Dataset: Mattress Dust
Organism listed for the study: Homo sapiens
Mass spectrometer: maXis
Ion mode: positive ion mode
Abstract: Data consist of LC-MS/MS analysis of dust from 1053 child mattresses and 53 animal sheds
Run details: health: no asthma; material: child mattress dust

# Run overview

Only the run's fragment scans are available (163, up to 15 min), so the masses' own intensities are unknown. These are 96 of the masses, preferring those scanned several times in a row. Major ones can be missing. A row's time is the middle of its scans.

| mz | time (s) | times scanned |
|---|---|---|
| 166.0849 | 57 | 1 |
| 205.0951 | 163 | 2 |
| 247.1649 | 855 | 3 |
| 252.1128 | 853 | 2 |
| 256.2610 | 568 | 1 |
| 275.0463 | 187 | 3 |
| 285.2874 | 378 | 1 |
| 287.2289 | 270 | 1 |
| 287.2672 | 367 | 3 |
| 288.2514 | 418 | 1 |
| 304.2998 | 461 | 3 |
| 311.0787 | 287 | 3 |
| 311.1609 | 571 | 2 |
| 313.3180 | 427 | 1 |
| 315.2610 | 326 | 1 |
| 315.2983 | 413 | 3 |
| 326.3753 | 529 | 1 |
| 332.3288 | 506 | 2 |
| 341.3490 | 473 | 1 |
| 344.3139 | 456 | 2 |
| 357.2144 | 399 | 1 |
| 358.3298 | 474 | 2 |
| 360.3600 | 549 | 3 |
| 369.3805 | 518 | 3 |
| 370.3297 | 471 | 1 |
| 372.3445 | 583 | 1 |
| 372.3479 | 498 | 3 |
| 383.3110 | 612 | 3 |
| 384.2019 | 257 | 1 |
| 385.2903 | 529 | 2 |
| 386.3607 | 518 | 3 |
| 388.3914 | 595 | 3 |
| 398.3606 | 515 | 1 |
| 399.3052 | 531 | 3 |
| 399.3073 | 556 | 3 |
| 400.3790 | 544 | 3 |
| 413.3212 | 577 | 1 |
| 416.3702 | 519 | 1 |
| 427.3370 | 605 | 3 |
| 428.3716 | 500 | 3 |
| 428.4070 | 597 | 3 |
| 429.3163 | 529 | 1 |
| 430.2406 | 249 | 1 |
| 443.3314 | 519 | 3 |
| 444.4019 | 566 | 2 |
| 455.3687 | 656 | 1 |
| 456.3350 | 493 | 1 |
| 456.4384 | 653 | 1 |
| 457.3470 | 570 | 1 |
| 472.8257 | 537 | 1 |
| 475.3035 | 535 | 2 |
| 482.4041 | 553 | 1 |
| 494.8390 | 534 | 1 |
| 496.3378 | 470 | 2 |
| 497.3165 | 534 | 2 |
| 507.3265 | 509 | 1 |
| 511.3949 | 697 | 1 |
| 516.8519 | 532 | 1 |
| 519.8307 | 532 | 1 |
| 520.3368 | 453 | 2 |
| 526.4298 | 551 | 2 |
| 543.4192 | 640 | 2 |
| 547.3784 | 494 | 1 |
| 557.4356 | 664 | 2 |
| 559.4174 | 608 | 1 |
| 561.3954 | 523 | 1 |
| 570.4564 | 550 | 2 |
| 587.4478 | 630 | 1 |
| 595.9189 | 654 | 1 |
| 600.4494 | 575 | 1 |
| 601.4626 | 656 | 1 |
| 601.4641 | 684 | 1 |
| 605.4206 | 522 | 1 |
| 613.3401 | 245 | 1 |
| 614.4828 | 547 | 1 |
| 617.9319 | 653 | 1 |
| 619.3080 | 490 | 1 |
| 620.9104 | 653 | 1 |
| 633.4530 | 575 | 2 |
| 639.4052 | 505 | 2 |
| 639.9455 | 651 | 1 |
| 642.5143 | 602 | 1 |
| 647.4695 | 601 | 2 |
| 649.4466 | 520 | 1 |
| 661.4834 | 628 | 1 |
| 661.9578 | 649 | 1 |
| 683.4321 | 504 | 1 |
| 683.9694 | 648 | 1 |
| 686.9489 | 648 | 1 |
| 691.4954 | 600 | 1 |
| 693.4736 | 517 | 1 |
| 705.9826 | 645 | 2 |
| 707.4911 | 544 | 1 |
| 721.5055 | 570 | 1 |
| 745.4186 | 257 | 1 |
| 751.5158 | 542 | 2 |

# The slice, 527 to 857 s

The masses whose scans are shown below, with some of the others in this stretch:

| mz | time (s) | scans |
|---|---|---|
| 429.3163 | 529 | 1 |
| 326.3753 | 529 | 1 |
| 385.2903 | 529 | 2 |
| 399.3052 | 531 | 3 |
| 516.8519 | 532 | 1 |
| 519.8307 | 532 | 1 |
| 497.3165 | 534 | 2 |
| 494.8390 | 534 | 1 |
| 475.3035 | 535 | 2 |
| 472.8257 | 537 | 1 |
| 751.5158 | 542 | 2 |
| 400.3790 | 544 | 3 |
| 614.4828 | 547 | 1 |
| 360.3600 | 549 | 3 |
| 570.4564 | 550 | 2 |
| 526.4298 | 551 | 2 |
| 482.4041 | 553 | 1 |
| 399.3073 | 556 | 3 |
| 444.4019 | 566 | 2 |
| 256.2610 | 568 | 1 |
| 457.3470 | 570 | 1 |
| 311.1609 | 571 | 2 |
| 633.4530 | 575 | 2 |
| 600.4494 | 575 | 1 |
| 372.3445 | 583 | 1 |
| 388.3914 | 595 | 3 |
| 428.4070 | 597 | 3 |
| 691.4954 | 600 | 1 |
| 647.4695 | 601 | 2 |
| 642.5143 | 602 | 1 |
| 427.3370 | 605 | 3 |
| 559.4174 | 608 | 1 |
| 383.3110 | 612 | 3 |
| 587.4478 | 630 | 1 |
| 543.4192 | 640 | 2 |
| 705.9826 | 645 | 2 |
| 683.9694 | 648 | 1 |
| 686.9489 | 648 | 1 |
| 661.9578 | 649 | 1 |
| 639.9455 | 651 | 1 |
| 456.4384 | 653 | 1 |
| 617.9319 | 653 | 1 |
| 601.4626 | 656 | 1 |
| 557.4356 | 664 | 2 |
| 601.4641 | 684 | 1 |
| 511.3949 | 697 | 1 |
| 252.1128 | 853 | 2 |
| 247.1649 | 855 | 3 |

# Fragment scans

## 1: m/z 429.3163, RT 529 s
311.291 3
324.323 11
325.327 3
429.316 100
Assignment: The ion is C22H46NaO6+. Another ion of the same compound would help confirm this.

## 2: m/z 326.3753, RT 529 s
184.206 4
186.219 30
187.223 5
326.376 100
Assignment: The ion is C22H48N+. This scan alone may not settle the call.

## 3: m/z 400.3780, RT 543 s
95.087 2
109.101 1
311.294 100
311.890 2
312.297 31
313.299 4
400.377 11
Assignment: [M]+ of C24H50NO3; a weak lead is 2-hydroxyethyl-dimethyl-(2-octadecanoyloxyethyl)azanium, CCCCCCCCCCCCCCCCCC(=O)OCC[N+](C)(C)CCO or something close to it. (p = 0.59).
Peaks: m/z 311.294 C20H39O2+ (C4H11NO lost); m/z 400.377 C24H50NO3+ (precursor)

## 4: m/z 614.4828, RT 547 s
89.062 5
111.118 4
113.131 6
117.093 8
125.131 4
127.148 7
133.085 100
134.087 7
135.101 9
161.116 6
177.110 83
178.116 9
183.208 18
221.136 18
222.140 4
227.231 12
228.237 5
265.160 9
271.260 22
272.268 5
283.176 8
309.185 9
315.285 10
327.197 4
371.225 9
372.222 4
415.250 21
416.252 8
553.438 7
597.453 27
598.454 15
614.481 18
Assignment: [M+NH4]+ of C31H64O10; a weak lead is CCCCCCCCCCCCCOCCOCCOCCOCCOCCOCCOCCOCCOCCO or something close to it. (p = 0.51). Class: Organooxygen compounds.
Peaks: m/z 113.131 C8H17+; m/z 117.093 C6H13O2+; m/z 127.148 C9H19+; m/z 133.085 C6H13O3+; m/z 135.101 C6H15O3+; m/z 161.116 C8H17O3+; m/z 177.110 C8H17O4+; m/z 221.136 C10H21O5+; m/z 265.160 C19H21O+; m/z 271.260 C17H35O2+; m/z 283.176 C12H27O7+; m/z 371.225 C16H35O9+; m/z 372.222 C15H34NO9+; m/z 415.250 C18H39O10+; m/z 597.453 C31H65O10+ (NH3 lost); m/z 598.454 C30H64NO10+ (CH4 lost); m/z 614.481 C31H68NO10+ (precursor)
Chance of each structure for C31H64O10 [M+NH4]+: CCCCCCCCCCCCCOCCOCCOCCOCCOCCOCCOCCOCCOCCO 37%; CC(C)CCCCCCCCCCOCCOCCOCCOCCOCCOCCOCCOCCOCCO 6%; CCCCCCCCCCC(C)COCCOCCOCCOCCOCCOCCOCCOCCOCCO 4%; not listed 53%

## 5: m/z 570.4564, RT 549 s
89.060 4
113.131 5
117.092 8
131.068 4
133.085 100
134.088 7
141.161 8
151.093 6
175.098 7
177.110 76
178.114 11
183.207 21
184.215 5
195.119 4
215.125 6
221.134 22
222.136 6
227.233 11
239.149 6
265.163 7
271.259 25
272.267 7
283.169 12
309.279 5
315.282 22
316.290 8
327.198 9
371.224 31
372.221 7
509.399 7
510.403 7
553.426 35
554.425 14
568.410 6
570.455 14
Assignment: Likely formula C29H60O9 ([M+NH4]+, ion C29H64NO9+). This scan alone may not settle the call. (p = 0.89).
Peaks: m/z 89.060 C4H9O2+; m/z 113.131 C8H17+; m/z 117.092 C6H13O2+; m/z 133.085 C6H13O3+; m/z 175.098 C8H15O4+; m/z 177.110 C8H17O4+; m/z 195.119 C15H15+; m/z 215.125 C11H19O4+; m/z 221.134 C17H17+; m/z 239.149 C10H23O6+; m/z 265.163 C12H25O6+; m/z 309.279 C20H37O2+; m/z 327.198 C14H31O8+; m/z 371.224 C16H35O9+; m/z 372.221 C15H34NO9+; m/z 509.399 C27H57O8+ (C2H7NO lost); m/z 510.403 C26H56NO8+ (C3H8O lost); m/z 553.426 C29H61O9+ (NH3 lost); m/z 554.425 C28H60NO9+ (CH4 lost); m/z 570.455 C29H64NO9+ (precursor)
Chance of each structure for C29H60O9 [M+NH4]+: CCCCCCCCCCCCCOCCOCCOCCOCCOCCOCCOCCOCCO 23%; CC(C)CCCCCCCCCCOCCOCCOCCOCCOCCOCCOCCOCCO 8%; not listed 69%

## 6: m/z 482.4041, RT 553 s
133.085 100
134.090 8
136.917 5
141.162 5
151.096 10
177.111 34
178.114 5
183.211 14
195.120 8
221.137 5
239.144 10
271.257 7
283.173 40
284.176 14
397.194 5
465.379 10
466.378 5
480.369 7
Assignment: Likely formula C25H52O7 ([M+NH4]+, ion C25H56NO7+). (p = 0.88).
Peaks: m/z 151.096 C6H15O4+; m/z 183.211 C13H27+; m/z 283.173 C12H27O7+; m/z 465.379 C25H53O7+ (NH3 lost); m/z 466.378 C24H52NO7+ (CH4 lost)
Chance of each structure for C25H52O7 [M+NH4]+: CCCCCCCCCCCCCOCCOCCOCCOCCOCCOCCO 24%; CCCCCCCCCCCC(C)OCCOCCOCCOCCOCCOCCO (in silico) 8%; not listed 68%

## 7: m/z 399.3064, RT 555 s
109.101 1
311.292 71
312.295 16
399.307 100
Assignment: [M+Na]+ of C21H44O5; a weak lead is 2-[2-[2-(2-tridecan-7-yloxyethoxy)ethoxy]ethoxy]ethanol, CCCCCCC(CCCCCC)OCCOCCOCCOCCO or something close to it. Another ion of the same compound would help confirm this. (p = 0.52).
Peaks: m/z 311.292 C20H39O2+; m/z 399.307 C21H44NaO5+ (precursor)

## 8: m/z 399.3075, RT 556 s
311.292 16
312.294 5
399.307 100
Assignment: [M+Na]+ of C21H44O5; a weak lead is 2-[2-[2-(2-tridecan-7-yloxyethoxy)ethoxy]ethoxy]ethanol, CCCCCCC(CCCCCC)OCCOCCOCCOCCO or something close to it. (p = 0.52). Class: Organooxygen compounds. Another ion of the same compound would help confirm this.
Peaks: m/z 311.292 C20H39O2+; m/z 399.307 C21H44NaO5+ (precursor)

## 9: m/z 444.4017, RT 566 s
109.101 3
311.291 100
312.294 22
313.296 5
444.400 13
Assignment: Ion formula probably C26H54NO4+. (p = 0.68).
Peaks: m/z 311.291 C20H39O2+; m/z 444.400 C26H54NO4+ (precursor)
Chance of each structure for C26H54NO4 [M]+: CCCCCCCCCCCCCCCCCC(=O)OCC[N+](C)(C)CCOCCO (in silico) 11%; not listed 89%

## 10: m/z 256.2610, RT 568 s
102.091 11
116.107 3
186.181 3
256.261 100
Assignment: Ion formula probably C16H34NO+. (p = 0.82).
Peaks: m/z 102.091 C5H12NO+; m/z 116.107 C6H14NO+; m/z 256.261 C16H34NO+ (precursor)
Chance of each structure for C16H33NO [M+H]+: N-(9-methyldecyl)pentanamide, CCCCC(=O)NCCCCCCCCC(C)C 33%; N-undecylpentanamide, CCCCCCCCCCCNC(=O)CCCC 13%; N-methylpentadecanamide, CCCCCCCCCCCCCCC(=O)NC 4%; amylamine-C11:0, CCCCCCCCCCC(=O)NCCCCC 4%; not listed 46%

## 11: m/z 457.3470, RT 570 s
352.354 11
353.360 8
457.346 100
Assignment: The ion is C24H50NaO6+. Another ion of the same compound would help confirm this.

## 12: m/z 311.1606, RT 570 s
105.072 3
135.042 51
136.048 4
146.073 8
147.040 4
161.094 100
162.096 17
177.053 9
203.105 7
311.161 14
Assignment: [M+H]+ of C20H22O3, probably Avobenzone, COc1ccc(C(=O)CC(=O)c2ccc(C(C)(C)C)cc2)cc1. (p = 0.86). Class: Linear 1,3-diarylpropanoids.
Peaks: m/z 135.042 C8H7O2+ methylenedioxybenzyl or methoxybenzoyl; m/z 161.094 C11H13O+ (piece *C(=O)c1ccc(C(C)(C)C)cc1); m/z 177.053 C10H9O3+ (piece *C(=O)CC(=O)c1ccc(OC)cc1); m/z 203.105 C13H15O2+ (piece *C(=O)CC(=O)c1ccc(C(C)(C)C)cc1); m/z 311.161 C20H23O3+ (precursor)
Chance of each structure for C20H22O3 [M+H]+: Avobenzone, COc1ccc(C(=O)CC(=O)c2ccc(C(C)(C)C)cc2)cc1 86%; not listed 14%

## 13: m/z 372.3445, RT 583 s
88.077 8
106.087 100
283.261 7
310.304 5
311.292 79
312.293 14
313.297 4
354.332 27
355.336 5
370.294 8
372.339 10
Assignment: Likely N,N-bis(2-hydroxyethyl)octadecanamide, CCCCCCCCCCCCCCCCCC(=O)N(CCO)CCO or a close isomer (C22H45NO3, [M+H]+). (p = 0.71). Class: Fatty Acyls.
Peaks: m/z 88.077 C4H10NO+; m/z 106.087 C4H12NO2+; m/z 283.261 C18H35O2+ (C4H11NO lost); m/z 311.292 C20H39O2+ (C2H7NO lost); m/z 354.332 C22H44NO2+ (H2O lost)

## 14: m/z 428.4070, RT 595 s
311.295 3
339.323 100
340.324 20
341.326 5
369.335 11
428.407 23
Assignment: Likely formula C26H54NO3 ([M]+, ion C26H54NO3+). (p = 0.80).
Peaks: m/z 339.323 C22H43O2+ (C4H11NO lost); m/z 369.335 C23H45O3+ (C3H9N lost); m/z 428.407 C26H54NO3+ (precursor)
Chance of each structure for C26H54NO3 [M]+: CCCCCCCCCCCCCCCCCCCC(=O)OCC[N+](C)(C)CCO (in silico) 17%; not listed 83%

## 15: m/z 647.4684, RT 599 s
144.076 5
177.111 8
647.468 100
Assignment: Likely formula C33H68O10 ([M+Na]+, ion C33H68NaO10+). This scan alone may not settle the call. (p = 0.72).
Peaks: m/z 177.111 C8H17O4+; m/z 647.468 C33H68NaO10+ (precursor)
Chance of each structure for C33H68O10 [M+Na]+: CCCCCCCCCCCCCCCOCCOCCOCCOCCOCCOCCOCCOCCOCCO 17%; CCCCCCCCCCCCOCC(C)OCC(C)OCC(C)OCCOCCOCCOCCOCCOCCO 7%; CCCCCCCCCCCCCOCCOCCOCCOCCOCCOCCOCCOCCOCCOCC 6%; not listed 70%

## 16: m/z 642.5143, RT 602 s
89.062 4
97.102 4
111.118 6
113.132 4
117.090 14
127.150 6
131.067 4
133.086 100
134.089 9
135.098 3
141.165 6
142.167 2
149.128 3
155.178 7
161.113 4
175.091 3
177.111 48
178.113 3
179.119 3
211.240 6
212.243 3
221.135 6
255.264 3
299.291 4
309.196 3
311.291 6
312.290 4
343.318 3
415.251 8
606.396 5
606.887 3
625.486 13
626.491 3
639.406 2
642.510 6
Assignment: Appears at about the same time as scan 15, and the two masses fit one molecule, C33H68O10, as [M+Na]+ there and [M+NH4]+ here. The ion is then C33H72NO10+.
Peaks: m/z 111.118 C8H15+; m/z 113.132 C8H17+; m/z 117.090 C6H13O2+; m/z 127.150 C9H19+; m/z 133.086 C6H13O3+; m/z 141.165 C10H21+; m/z 155.178 C11H23+; m/z 177.111 C8H17O4+; m/z 211.240 C15H31+; m/z 221.135 C17H17+; m/z 415.251 C18H39O10+; m/z 625.486 C33H69O10+ (NH3 lost); m/z 642.510 C33H72NO10+ (precursor)

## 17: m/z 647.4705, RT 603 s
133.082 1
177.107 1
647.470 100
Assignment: Ion formula probably C33H68NaO10+. This scan alone may not settle the call.

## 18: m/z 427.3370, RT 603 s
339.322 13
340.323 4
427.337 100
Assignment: [M+Na]+ of C23H48O5; a weak lead is 2-[2-[2-(2-pentadecoxyethoxy)ethoxy]ethoxy]ethanol, CCCCCCCCCCCCCCCOCCOCCOCCOCCO or something close to it. Another ion of the same compound would help confirm this. (p = 0.63).
Peaks: m/z 339.322 C22H43O2+; m/z 427.337 C23H48NaO5+ (precursor)

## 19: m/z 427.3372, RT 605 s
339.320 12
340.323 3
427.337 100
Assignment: The ion is C23H48NaO5+. Another ion of the same compound would help confirm this.

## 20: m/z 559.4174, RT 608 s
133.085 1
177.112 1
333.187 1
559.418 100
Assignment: Ion formula probably C29H60NaO8+. Another ion of the same compound would help confirm this. (p = 0.73).
Peaks: m/z 333.187 C14H30NaO7+; m/z 559.418 C29H60NaO8+ (precursor)

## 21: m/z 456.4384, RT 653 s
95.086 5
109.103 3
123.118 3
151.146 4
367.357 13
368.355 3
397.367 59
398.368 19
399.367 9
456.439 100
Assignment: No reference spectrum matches. Formula: undetermined. Losses from the precursor: C3H9N to 397.367. By mass alone: 109.103 C8H13+.

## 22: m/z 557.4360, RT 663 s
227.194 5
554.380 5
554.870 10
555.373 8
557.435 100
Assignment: Ion formula probably C30H62NaO7+. Another ion of the same compound would help confirm this.

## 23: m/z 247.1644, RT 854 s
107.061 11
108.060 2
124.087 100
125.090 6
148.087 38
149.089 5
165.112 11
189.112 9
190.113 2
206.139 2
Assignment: Ion formula probably C12H19N6+. (p = 0.74).
Peaks: m/z 107.061 C6H7N2+; m/z 124.087 C6H10N3+; m/z 148.087 C8H10N3+ (C4H9N3 lost); m/z 165.112 C8H13N4+ (C4H6N2 lost); m/z 189.112 C10H13N4+ (C2H6N2 lost)

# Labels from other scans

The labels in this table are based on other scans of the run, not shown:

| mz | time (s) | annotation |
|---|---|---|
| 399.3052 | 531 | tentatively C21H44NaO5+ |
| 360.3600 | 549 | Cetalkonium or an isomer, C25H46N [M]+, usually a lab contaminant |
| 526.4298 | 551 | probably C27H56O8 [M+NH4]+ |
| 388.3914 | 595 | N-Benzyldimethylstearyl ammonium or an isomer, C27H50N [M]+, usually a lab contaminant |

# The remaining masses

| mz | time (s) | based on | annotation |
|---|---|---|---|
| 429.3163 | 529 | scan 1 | probably C22H46NaO6+ |
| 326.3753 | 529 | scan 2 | probably C22H48N+ |
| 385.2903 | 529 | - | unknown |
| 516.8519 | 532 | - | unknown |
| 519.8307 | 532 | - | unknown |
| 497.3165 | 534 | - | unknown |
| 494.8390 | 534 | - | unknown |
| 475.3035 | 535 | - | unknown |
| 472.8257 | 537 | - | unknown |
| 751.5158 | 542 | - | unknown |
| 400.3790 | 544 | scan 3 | tentatively 2-hydroxyethyl-dimethyl-(2-octadecanoyloxyethyl)azanium or an isomer, C24H50NO3 [M]+, usually a lab contaminant |
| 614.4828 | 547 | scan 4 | tentatively CCCCCCCCCCCCCOCCOCCOCCOCCOCCOCCOCCOCCOCCO or an isomer, C31H64O10 [M+NH4]+, usually a lab contaminant |
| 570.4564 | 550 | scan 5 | probably C29H60O9 [M+NH4]+ |
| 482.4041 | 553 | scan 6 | probably C25H52O7 [M+NH4]+ |
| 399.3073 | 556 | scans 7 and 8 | tentatively 2-[2-[2-(2-tridecan-7-yloxyethoxy)ethoxy]ethoxy]ethanol or an isomer, C21H44O5 [M+Na]+, usually a lab contaminant |
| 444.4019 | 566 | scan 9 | tentatively C26H54NO4+ |
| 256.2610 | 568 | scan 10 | tentatively C16H34NO+ |
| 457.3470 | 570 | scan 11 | probably C24H50NaO6+ |
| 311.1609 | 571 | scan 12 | likely Avobenzone, C20H22O3 [M+H]+ |
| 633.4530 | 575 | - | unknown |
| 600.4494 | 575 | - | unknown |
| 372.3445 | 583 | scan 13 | likely N,N-bis(2-hydroxyethyl)octadecanamide or an isomer, C22H45NO3 [M+H]+, usually a lab contaminant |
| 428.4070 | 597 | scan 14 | probably C26H54NO3 [M]+ |
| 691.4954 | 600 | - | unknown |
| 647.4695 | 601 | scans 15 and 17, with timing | probably [M+Na]+ of the molecule that gives 642.5143 (C33H68O10) |
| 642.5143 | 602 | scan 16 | probably C33H68O10 [M+NH4]+ |
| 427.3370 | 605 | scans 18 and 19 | tentatively 2-[2-[2-(2-pentadecoxyethoxy)ethoxy]ethoxy]ethanol or an isomer, C23H48O5 [M+Na]+, usually a lab contaminant |
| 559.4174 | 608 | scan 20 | tentatively C29H60NaO8+ |
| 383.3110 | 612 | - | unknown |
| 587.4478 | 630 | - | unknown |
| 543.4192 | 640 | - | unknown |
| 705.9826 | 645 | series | probably a PEG-type polymer or detergent, in a series 44.026 Da apart in neutral mass |
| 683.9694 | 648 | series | probably a PEG-type polymer or detergent, in a series 44.026 Da apart in neutral mass |
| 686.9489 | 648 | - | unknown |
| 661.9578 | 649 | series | probably a PEG-type polymer or detergent, in a series 44.026 Da apart in neutral mass |
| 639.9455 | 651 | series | probably a PEG-type polymer or detergent, in a series 44.026 Da apart in neutral mass |
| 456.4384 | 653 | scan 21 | unknown |
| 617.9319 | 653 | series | probably a PEG-type polymer or detergent, in a series 44.026 Da apart in neutral mass |
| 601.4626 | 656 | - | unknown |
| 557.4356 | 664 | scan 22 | tentatively C30H62NaO7+ |
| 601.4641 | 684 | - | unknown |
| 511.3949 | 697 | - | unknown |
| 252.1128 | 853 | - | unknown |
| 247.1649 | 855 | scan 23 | tentatively C12H19N6+ |

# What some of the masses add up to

- At 602 s, 2 masses probably come from one molecule, C33H68O10: 642.5143 [M+NH4]+ and 647.4695 [M+Na]+.